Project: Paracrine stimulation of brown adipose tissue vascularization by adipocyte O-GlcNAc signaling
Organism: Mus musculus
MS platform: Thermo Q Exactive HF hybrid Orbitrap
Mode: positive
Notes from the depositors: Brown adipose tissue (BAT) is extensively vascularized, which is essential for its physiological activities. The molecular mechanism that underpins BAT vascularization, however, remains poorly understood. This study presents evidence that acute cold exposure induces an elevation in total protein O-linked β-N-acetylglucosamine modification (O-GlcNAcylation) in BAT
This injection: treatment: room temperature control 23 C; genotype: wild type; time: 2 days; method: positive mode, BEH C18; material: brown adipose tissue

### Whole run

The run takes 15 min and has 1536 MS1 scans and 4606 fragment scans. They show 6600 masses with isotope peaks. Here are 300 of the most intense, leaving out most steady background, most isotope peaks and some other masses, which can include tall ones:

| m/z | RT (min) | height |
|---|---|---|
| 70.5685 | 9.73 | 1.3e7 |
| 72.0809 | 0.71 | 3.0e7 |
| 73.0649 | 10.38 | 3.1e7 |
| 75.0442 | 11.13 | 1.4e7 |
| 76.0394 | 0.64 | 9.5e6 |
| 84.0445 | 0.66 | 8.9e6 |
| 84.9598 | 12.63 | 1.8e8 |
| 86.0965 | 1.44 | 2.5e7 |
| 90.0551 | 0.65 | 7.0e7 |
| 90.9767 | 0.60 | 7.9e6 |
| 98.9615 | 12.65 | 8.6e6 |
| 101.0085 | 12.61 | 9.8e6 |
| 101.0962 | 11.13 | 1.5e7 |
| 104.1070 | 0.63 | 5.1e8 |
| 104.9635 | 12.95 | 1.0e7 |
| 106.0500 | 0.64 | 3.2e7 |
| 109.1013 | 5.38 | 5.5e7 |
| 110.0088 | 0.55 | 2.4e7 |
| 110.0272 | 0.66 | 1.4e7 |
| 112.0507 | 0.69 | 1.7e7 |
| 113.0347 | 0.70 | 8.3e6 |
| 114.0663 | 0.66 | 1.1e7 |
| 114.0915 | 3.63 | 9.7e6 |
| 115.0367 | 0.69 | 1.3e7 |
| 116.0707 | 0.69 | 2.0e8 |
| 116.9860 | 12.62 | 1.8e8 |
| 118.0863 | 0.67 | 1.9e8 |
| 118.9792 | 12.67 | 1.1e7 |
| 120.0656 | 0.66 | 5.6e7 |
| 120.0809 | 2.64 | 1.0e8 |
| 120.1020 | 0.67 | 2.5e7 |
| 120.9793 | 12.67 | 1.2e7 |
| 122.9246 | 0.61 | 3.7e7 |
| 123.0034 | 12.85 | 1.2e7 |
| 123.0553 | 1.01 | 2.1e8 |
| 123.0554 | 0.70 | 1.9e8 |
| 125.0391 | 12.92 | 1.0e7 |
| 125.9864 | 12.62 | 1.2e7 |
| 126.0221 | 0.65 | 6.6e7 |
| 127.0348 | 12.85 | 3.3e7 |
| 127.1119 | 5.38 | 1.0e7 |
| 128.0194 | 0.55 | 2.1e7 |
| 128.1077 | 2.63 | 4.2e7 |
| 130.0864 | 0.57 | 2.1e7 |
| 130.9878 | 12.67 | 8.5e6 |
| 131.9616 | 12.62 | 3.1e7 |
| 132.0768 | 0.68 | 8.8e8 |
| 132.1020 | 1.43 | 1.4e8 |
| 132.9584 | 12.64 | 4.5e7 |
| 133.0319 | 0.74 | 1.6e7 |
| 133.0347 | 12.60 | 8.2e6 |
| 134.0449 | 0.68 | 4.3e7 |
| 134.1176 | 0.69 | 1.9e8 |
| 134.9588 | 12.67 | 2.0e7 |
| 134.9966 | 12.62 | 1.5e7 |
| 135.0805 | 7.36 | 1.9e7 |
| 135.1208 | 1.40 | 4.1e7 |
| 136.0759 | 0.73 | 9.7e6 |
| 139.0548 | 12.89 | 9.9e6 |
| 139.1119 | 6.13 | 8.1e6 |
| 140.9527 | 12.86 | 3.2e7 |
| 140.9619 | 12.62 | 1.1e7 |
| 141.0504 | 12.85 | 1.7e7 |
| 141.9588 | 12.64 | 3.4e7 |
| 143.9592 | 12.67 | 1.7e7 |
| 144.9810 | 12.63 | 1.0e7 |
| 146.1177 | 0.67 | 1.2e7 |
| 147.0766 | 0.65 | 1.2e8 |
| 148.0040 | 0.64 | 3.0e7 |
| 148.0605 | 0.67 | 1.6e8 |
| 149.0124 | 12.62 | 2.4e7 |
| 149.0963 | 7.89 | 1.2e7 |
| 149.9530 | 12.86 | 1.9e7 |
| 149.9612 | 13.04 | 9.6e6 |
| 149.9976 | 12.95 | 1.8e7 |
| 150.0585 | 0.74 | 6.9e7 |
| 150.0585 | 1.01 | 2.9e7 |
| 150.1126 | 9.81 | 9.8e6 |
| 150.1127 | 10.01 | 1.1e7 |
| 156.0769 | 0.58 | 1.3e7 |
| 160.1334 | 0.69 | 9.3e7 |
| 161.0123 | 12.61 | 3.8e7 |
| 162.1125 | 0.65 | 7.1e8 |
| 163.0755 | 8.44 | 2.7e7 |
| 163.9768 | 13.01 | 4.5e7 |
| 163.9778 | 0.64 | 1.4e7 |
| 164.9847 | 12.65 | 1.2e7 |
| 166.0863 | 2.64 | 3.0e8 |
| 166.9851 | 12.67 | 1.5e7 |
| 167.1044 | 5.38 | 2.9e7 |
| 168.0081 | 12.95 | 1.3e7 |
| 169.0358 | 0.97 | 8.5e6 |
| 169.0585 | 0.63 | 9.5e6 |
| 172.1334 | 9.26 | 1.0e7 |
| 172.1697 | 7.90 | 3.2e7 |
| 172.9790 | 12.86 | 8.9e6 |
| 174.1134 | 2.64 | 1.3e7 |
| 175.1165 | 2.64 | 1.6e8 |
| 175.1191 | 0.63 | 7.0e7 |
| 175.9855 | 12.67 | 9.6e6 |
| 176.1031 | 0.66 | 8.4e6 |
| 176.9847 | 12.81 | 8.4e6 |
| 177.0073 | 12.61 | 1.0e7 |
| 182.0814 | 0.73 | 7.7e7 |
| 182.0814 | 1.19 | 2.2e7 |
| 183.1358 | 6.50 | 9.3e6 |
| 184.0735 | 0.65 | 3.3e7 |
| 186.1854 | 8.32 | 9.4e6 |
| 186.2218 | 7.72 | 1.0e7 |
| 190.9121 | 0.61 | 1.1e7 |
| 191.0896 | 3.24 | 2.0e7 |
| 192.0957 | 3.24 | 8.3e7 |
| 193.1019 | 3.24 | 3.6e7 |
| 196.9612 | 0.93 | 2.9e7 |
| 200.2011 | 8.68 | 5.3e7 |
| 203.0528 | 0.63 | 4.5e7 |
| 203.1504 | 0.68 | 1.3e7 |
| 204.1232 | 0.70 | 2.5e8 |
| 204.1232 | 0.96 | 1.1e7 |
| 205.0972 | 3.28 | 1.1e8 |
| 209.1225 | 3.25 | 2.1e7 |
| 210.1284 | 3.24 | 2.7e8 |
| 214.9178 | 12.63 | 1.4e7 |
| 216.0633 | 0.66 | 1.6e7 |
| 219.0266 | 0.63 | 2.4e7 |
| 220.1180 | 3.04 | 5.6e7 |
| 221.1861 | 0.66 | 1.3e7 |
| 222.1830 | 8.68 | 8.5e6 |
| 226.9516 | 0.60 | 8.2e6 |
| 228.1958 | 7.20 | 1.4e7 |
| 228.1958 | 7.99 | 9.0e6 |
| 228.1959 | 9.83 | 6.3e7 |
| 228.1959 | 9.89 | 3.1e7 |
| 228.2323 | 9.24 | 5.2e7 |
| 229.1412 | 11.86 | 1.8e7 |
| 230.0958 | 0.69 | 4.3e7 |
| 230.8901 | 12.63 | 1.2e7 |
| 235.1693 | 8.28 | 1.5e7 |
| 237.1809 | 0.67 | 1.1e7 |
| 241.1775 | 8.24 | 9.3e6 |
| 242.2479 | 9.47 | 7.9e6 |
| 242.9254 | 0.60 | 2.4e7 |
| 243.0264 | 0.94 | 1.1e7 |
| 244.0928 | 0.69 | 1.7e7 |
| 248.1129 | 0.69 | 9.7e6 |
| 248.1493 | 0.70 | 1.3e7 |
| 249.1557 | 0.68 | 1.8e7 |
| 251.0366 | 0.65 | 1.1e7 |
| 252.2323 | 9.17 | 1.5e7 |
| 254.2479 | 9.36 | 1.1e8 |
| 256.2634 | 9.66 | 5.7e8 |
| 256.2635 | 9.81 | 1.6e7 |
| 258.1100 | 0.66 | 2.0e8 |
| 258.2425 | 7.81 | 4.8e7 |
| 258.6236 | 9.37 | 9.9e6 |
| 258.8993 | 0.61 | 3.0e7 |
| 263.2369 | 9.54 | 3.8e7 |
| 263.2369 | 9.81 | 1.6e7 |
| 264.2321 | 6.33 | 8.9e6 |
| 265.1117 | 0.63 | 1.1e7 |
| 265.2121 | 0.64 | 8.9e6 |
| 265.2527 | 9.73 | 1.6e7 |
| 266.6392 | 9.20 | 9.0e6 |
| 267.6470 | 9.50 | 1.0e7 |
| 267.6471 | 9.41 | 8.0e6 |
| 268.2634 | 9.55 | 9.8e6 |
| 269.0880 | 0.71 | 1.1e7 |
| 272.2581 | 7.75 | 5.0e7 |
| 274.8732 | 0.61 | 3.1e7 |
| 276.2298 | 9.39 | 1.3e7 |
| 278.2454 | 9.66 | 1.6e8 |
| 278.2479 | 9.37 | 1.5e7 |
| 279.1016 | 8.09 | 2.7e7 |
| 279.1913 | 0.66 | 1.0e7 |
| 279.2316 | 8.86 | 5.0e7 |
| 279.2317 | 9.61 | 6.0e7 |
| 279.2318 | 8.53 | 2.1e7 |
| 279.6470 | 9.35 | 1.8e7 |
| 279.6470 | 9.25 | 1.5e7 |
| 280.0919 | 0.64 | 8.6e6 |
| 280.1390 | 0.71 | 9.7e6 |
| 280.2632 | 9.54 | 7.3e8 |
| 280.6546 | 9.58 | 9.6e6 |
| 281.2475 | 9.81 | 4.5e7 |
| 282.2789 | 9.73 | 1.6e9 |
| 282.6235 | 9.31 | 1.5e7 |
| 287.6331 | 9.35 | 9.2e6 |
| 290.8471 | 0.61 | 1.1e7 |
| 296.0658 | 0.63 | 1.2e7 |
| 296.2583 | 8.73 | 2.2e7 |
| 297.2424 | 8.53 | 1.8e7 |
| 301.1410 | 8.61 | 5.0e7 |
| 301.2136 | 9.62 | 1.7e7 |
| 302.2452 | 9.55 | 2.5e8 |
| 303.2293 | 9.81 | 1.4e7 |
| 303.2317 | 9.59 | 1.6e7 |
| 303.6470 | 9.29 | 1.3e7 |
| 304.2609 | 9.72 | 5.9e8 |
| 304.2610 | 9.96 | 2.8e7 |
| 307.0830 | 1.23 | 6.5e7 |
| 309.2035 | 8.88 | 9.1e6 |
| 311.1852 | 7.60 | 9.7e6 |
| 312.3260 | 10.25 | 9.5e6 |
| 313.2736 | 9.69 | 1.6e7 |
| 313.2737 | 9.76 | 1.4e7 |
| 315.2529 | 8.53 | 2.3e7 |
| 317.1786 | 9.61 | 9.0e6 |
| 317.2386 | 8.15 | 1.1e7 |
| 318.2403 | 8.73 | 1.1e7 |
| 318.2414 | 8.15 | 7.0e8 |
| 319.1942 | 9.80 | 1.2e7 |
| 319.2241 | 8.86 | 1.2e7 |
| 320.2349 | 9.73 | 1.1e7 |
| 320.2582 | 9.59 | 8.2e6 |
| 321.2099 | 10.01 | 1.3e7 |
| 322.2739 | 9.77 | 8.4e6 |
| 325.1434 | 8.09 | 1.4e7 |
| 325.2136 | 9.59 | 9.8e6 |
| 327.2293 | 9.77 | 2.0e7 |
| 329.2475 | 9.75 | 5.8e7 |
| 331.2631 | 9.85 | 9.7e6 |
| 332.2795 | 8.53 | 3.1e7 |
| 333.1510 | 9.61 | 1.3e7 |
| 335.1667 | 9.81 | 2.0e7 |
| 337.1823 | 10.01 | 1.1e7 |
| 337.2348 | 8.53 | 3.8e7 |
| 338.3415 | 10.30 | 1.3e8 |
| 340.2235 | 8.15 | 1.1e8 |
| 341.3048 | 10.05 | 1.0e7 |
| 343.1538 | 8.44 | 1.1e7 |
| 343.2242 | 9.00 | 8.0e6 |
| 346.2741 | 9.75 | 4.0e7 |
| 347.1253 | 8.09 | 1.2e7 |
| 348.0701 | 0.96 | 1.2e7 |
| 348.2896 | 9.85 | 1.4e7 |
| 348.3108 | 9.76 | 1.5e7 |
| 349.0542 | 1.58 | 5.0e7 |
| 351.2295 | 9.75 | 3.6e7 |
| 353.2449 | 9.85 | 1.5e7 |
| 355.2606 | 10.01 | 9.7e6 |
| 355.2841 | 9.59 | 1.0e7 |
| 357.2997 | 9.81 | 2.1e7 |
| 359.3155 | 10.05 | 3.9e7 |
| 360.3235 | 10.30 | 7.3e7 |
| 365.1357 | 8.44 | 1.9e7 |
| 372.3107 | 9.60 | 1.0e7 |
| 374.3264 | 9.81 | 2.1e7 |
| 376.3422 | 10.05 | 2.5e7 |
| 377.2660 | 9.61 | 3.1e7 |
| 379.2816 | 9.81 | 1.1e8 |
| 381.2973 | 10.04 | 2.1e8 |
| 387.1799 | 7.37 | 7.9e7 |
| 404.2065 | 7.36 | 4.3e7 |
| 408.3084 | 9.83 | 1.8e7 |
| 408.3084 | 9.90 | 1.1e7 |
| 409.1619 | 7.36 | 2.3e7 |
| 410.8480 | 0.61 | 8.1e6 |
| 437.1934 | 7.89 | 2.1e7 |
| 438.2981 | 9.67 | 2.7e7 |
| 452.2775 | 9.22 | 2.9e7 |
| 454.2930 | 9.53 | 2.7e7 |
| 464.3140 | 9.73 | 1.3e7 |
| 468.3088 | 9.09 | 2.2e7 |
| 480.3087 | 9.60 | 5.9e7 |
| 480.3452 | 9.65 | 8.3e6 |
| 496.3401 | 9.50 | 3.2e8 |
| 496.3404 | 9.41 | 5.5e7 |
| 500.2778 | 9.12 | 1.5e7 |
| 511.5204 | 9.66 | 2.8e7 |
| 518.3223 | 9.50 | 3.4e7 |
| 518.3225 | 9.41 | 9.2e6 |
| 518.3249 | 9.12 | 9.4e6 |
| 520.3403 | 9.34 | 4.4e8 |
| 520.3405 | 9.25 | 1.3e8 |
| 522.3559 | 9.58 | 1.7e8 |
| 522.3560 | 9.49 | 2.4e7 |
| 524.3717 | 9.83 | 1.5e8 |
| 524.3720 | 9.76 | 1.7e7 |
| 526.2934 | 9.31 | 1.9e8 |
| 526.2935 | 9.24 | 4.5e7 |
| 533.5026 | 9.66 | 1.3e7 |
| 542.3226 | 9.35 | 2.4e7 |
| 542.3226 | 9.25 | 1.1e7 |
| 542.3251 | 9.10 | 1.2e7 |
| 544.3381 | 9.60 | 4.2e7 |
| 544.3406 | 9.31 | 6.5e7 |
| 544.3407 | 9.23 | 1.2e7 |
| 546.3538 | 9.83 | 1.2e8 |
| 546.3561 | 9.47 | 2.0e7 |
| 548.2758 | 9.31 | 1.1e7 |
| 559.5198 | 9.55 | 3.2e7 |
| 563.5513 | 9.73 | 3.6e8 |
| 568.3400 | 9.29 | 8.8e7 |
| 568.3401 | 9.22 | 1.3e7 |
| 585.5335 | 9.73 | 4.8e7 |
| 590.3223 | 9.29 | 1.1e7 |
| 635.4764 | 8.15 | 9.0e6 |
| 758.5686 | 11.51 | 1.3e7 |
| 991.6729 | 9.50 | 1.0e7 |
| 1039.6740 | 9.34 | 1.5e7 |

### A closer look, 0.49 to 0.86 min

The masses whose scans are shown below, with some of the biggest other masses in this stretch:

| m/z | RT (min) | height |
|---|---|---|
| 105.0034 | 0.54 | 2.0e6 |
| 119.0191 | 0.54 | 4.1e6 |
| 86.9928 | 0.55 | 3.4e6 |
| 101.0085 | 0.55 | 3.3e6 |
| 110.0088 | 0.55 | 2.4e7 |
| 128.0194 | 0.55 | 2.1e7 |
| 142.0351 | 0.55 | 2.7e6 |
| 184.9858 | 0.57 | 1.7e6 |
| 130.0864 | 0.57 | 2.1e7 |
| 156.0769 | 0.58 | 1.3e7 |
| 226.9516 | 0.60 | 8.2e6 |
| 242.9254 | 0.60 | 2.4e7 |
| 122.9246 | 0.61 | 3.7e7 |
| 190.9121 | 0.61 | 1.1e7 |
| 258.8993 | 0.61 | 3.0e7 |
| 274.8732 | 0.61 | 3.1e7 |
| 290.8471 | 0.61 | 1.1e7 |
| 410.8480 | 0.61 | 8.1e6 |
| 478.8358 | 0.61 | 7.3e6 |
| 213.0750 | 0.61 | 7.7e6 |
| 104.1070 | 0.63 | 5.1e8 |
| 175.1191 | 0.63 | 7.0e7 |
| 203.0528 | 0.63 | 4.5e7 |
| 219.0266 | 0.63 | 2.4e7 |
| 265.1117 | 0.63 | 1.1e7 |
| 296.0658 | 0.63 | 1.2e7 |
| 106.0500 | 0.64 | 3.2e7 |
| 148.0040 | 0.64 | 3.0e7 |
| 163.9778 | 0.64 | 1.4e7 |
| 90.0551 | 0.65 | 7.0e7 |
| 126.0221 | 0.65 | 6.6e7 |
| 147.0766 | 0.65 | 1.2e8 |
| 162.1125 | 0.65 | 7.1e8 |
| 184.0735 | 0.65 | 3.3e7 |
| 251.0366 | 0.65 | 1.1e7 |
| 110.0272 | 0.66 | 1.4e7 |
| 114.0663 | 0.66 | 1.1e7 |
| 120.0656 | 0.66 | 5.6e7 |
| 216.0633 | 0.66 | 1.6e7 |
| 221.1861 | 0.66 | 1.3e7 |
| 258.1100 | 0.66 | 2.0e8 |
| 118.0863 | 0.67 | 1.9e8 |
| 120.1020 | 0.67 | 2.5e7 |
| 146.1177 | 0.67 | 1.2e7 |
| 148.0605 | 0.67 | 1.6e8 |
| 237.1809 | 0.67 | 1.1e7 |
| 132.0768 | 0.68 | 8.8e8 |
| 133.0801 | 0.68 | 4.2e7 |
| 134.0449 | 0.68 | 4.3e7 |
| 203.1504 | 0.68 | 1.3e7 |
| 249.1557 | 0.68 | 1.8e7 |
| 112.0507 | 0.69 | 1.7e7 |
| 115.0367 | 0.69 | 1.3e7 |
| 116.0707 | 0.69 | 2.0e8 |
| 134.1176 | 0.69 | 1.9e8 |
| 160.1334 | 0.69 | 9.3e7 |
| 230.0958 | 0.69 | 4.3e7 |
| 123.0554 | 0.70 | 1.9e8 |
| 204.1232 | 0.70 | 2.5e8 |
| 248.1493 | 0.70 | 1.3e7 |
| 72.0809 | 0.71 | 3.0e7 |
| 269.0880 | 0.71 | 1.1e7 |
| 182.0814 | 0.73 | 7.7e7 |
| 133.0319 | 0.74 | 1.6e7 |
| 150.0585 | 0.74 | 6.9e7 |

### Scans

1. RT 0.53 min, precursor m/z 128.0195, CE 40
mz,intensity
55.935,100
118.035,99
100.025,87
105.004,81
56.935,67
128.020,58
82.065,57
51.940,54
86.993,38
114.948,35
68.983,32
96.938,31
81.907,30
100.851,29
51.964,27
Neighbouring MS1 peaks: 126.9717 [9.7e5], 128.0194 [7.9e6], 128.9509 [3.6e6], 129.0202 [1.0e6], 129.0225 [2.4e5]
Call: Reads as magnesium adduct ion (MgC3H6NO3+). (p = 0.59)

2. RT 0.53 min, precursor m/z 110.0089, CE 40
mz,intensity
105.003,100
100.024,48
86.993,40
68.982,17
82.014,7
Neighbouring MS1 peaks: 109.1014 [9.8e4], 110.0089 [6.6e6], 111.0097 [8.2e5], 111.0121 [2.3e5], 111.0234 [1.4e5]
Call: Reads as magnesium adduct ion (MgC3H4NO2+). (p = 0.96)

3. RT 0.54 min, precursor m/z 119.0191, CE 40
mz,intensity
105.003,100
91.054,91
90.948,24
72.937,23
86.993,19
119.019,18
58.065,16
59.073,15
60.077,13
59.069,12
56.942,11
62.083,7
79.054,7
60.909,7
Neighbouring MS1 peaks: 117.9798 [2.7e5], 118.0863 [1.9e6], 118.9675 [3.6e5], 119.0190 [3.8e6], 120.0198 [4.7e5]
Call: Reads as magnesium adduct ion (MgC2H7O4+). (p = 0.75)

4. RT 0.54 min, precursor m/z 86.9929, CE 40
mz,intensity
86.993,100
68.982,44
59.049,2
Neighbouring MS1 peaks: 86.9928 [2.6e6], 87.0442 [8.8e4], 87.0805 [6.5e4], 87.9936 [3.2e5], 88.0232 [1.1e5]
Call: Reads as inorganic or metal-containing ion. A better scan would help confirm this. (p = 0.78)

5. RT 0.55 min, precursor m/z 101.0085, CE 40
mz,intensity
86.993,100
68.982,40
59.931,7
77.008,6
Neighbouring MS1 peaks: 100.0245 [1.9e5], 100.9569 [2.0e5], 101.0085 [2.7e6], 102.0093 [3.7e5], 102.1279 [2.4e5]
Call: Reads as magnesium adduct ion (MgC2H5O3+). (p = 0.97)

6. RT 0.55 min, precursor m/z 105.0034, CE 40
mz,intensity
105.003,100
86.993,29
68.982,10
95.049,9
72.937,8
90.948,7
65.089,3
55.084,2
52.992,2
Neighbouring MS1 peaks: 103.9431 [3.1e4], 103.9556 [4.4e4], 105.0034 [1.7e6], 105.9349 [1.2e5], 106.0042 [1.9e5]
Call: Mass differences fit H2O to 86.993, 2 H2O to 68.982.

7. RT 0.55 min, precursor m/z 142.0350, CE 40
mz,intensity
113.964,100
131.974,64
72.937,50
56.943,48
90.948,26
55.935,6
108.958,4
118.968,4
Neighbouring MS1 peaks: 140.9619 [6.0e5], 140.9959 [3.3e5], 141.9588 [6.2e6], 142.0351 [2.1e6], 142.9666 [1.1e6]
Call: Reads as inorganic or metal-containing ion. A better scan would help confirm this. (p = 0.78) The spectrum may be mixed.

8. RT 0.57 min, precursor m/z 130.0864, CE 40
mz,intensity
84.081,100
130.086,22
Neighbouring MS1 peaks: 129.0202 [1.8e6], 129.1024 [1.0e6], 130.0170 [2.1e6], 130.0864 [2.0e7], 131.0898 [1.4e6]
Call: Tentatively Pipecolic acid, O=C(O)C1CCCCN1 (C6H11NO2, [M+H]+). (p = 0.67). Likely class: Carboxylic acids and derivatives.
Peak assignments: 130.086 = precursor; 84.081 = C5H10N+ loss of CH2O2
Chance of each structure for C6H11NO2 [M+H]+: Pipecolic acid, O=C(O)C1CCCCN1 (0.67); none of these (0.33)

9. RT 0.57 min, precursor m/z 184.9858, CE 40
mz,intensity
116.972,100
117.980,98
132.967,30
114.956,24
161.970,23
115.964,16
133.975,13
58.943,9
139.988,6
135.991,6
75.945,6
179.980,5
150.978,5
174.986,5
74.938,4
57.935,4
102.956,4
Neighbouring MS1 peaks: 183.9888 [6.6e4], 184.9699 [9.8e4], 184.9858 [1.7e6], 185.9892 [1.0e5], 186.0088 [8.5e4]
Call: Reads as inorganic or metal-containing ion. (p = 0.80)

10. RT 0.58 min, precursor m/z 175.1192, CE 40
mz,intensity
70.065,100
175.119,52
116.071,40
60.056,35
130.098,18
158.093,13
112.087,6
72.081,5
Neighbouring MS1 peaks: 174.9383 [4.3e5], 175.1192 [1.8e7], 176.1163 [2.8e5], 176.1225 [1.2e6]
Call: Arginine, C6H14N4O2, [M+H]+, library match (level 2). SMILES N=C(N)NCCCC(N)C(=O)O.
Peak assignments: 175.119 = precursor; 158.093 = C6H12N3O2+ loss of NH3; 130.098 = C5H12N3O+ loss of CH3NO; 116.071 = C5H10NO2+ loss of CH5N3; 112.087 = C5H10N3+ loss of CH5NO2; 72.081 = C4H10N+; 70.065 = C4H8N+

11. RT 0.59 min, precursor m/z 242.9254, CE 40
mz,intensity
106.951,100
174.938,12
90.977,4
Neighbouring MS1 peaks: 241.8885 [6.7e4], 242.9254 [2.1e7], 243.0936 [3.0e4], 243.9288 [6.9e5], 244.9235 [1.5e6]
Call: Reads as inorganic or metal-containing ion. (p = 0.80)

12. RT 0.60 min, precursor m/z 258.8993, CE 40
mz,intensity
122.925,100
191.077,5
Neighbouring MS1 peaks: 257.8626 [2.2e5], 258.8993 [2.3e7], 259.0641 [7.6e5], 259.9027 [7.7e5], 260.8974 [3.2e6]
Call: Reads as inorganic or metal-containing ion. (p = 0.80)

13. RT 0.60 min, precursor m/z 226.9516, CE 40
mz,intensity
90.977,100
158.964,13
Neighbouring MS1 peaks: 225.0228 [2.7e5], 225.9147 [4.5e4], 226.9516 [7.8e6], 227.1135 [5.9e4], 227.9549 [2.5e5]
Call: Reads as salt cluster ion. (p = 0.97)

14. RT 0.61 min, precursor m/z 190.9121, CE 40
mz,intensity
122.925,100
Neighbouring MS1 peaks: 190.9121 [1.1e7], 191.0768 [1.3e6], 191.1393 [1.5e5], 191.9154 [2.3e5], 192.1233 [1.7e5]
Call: Reads as salt cluster ion (C2H2O4NaK2+). (p = 0.97)

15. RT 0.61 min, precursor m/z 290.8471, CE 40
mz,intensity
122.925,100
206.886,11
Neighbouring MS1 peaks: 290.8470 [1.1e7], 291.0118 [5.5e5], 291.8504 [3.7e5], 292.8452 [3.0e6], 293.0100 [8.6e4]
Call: Reads as inorganic or metal-containing ion. (p = 0.80)

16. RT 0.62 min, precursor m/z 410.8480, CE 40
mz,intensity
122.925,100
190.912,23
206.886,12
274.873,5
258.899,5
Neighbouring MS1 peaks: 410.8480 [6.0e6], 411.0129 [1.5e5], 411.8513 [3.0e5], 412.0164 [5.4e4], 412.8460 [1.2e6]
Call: Reads as inorganic or metal-containing ion. (p = 0.80)

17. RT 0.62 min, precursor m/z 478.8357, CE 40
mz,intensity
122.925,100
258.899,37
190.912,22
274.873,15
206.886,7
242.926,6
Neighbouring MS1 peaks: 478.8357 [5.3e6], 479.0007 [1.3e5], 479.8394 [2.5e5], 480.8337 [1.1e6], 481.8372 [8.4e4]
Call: Reads as inorganic or metal-containing ion. (p = 0.80)

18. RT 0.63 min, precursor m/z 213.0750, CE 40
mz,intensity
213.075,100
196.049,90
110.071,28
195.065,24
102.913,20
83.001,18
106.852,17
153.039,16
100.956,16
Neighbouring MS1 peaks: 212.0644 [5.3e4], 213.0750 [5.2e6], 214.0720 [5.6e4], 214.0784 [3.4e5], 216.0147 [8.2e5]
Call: Appears at about the same time as scan 10, and together they fit one molecule, C6H14N4O2, as [M+H]+ there and [M+K]+ here. Tentatively Arginine, NC(N)=NCCCC(N)C(=O)O (C6H14N4O2, [M+K]+). Another ion of the same compound would help confirm this. (p = 0.65).
Peak assignments: 213.075 = precursor; 196.049 = C6H11KN3O2+ loss of NH3; 195.065 = C6H12KN4O+ loss of H2O; 110.071 = C5H8N3+

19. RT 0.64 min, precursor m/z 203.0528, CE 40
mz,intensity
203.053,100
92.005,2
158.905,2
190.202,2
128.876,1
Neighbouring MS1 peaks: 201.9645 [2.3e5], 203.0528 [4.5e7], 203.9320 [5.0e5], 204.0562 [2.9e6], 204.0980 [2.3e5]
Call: Ion formula probably C6H12NaO6+.

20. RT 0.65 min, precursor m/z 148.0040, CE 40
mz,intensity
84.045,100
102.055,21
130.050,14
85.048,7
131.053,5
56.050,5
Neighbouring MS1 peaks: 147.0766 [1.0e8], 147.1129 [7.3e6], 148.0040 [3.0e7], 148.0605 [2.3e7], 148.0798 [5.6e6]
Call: Ion formula C2H7NNaO3S+; adduct and structure open. A better scan would help confirm this. Much of the strong signal is not assigned to this ion. The spectrum may be mixed.

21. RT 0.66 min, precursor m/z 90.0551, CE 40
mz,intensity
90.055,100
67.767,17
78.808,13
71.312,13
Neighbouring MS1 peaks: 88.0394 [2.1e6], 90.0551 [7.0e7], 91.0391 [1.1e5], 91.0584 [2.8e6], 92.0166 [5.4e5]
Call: Ion formula C3H8NO2+; adduct and structure open. Possibly formed in the source.

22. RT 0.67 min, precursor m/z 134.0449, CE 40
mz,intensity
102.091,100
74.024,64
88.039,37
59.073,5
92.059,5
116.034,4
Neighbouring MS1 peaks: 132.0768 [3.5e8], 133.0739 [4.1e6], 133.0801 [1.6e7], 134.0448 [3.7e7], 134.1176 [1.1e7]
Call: Ion formula C4H8NO4+; adduct and structure open. (p = 1.00). Likely class: Carboxylic acids and derivatives.
Peak assignments: 116.034 = C4H6NO3+ loss of H2O; 88.039 = C3H6NO2+ loss of CH2O2; 74.024 = C2H4NO2+ loss of C2H4O2

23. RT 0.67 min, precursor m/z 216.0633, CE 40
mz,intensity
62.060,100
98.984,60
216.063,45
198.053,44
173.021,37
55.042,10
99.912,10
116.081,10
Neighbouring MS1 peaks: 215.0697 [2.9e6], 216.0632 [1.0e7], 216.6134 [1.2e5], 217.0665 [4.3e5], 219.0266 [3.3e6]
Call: [M+H]+ of C5H14NO6P, probably glycerol-3-phosphoethanolamine, NCCOP(=O)(O)OCC(O)CO. (p = 0.87). Likely class: Glycerophospholipids.
Peak assignments: 216.063 = precursor; 198.053 = C5H13NO5P+ loss of H2O; 173.021 = C3H10O6P+ loss of C2H5N; 98.984 = H4O4P+; 62.060 = C2H8NO+
Chance of each structure for C5H14NO6P [M+H]+: glycerol-3-phosphoethanolamine, NCCOP(=O)(O)OCC(O)CO (0.87); none of these (0.13)

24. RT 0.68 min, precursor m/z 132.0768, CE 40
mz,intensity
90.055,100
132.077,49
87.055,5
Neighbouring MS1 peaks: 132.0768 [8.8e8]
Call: [M+H]+ of C4H9N3O2, probably Creatine, CN(CC(=O)O)C(=N)N. (p = 0.86). Likely class: Carboxylic acids and derivatives.
Peak assignments: 132.077 = precursor; 90.055 = C3H8NO2+ loss of CH2N2; 87.055 = C3H7N2O+ loss of CH3NO
Chance of each structure for C4H9N3O2 [M+H]+: Creatine, CN(CC(=O)O)C(=N)N (0.86); none of these (0.14)

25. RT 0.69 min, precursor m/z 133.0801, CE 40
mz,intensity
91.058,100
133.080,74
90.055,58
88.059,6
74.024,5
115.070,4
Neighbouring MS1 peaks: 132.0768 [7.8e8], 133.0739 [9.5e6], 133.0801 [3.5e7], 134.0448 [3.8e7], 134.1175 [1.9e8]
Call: Ion formula C4H10N3O2+; adduct and structure open. What was isolated is the M+1 isotope of that ion.

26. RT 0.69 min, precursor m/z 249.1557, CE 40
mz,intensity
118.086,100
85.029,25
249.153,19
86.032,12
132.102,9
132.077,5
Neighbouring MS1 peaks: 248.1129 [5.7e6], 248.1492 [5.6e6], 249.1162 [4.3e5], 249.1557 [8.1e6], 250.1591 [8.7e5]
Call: Candidate ion formulas, none certain: C9H21N4O4+, score 0.77. Top candidate: [M+H]+ of C9H20N4O4. Assuming C9H21N4O4+: assigned product ions: 132.102 C6H14NO2+, 132.077 C4H10N3O2+, 118.086 C5H12NO2+, 85.029 C4H5O2+.

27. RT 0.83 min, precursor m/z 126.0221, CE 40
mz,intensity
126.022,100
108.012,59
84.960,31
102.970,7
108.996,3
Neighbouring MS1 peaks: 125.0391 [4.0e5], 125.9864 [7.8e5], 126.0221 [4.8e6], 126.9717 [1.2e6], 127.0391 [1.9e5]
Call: [M+H]+ of C2H7NO3S: Taurine, NCCS(=O)(=O)O. (p = 0.95). Likely class: Organic sulfonic acids and derivatives.
Peak assignments: 126.022 = precursor; 108.996 = C2H5O3S+ loss of NH3; 108.012 = C2H6NO2S+ loss of H2O
Chance of each structure for C2H7NO3S [M+H]+: Taurine, NCCS(=O)(=O)O (0.95); none of these (0.05)

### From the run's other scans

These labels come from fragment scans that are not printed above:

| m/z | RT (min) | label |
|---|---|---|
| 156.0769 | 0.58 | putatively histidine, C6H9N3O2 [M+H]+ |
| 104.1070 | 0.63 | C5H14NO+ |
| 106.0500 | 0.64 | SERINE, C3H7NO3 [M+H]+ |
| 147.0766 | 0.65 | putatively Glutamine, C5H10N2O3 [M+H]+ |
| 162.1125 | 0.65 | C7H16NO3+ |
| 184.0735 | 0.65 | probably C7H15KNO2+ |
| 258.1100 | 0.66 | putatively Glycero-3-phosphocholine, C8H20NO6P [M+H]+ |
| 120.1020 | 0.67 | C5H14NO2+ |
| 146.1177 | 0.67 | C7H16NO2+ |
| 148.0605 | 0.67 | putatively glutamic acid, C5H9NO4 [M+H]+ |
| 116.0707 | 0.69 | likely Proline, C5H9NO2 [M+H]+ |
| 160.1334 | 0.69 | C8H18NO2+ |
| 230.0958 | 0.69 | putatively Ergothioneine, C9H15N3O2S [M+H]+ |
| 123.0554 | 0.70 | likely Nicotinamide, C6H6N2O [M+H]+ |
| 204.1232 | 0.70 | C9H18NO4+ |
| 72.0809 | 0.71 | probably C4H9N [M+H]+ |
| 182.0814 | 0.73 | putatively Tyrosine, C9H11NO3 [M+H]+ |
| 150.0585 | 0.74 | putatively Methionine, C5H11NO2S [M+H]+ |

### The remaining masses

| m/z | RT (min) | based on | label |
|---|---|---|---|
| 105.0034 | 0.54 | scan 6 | not assigned |
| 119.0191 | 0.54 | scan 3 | probably a magnesium adduct ion |
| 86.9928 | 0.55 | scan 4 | probably an inorganic or metal-containing ion |
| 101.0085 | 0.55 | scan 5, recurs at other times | probably a magnesium adduct ion (perhaps background, or a peak's tail) |
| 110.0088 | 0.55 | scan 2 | probably a magnesium adduct ion |
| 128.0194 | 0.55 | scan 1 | probably a magnesium adduct ion |
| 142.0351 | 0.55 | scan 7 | probably an inorganic or metal-containing ion |
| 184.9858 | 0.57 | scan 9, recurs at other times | probably an inorganic or metal-containing ion (perhaps background, or a peak's tail) |
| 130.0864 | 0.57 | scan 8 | tentatively Pipecolic acid, C6H11NO2 [M+H]+ |
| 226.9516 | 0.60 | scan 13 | probably a salt cluster ion |
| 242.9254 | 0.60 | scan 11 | probably an inorganic or metal-containing ion |
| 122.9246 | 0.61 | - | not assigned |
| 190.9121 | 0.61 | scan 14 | probably a salt cluster ion |
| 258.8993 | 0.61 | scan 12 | probably an inorganic or metal-containing ion |
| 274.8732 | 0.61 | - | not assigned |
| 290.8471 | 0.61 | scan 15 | probably an inorganic or metal-containing ion |
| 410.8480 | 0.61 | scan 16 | probably an inorganic or metal-containing ion |
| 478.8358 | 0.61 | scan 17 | probably an inorganic or metal-containing ion |
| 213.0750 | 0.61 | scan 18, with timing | probably [M+K]+ of the molecule that gives 175.1191 (putatively Arginine) |
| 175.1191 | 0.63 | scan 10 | putatively Arginine, C6H14N4O2 [M+H]+ |
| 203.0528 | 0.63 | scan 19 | tentatively C6H12NaO6+ |
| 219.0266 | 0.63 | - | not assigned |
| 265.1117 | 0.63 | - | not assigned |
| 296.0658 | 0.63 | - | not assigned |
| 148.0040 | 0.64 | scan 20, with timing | probably [M+Na]+ of the molecule that gives 126.0221 (Taurine) |
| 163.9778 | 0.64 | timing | probably [M+K]+ of the molecule that gives 126.0221 (Taurine) |
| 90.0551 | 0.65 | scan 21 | probably C3H8NO2+ |
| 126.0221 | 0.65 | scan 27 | Taurine, C2H7NO3S [M+H]+ |
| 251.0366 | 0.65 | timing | probably [2M+H]+ of the molecule that gives 126.0221 (Taurine) |
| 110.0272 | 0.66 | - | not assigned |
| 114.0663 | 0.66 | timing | probably [M+H-H2O]+ of the molecule that gives 132.0768 (likely Creatine) |
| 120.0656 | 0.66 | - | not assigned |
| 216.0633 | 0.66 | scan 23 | likely glycerol-3-phosphoethanolamine, C5H14NO6P [M+H]+ |
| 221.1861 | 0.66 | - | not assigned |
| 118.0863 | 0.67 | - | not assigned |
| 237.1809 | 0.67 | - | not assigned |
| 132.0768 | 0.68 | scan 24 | likely Creatine, C4H9N3O2 [M+H]+ |
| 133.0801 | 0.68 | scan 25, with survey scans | probably an isotope peak of 132.0768 |
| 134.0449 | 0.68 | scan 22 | C4H8NO4+ |
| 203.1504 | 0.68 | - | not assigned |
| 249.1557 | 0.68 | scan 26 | not assigned |
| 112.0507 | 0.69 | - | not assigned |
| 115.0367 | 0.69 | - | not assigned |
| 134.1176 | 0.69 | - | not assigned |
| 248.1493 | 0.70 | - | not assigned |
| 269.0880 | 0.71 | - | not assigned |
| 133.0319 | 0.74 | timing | probably [M+H-NH3]+ of the molecule that gives 150.0585 (putatively Methionine) |

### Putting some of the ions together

- At 0.63 min, 2 masses probably come from one molecule, putatively Arginine (C6H14N4O2): 175.1191 [M+H]+ and 213.0750 [M+K]+.
- At 0.65 min, 4 masses probably come from one molecule, Taurine (C2H7NO3S): 126.0221 [M+H]+, 148.0040 [M+Na]+, 163.9778 [M+K]+ and 251.0366 [2M+H]+.
- At 0.68 min, 2 masses probably come from one molecule, likely Creatine (C4H9N3O2): 132.0768 [M+H]+ and 114.0663 [M+H-H2O]+.
- At 0.74 min, 2 masses probably come from one molecule, putatively Methionine (C5H11NO2S): 150.0585 [M+H]+ and 133.0319 [M+H-NH3]+.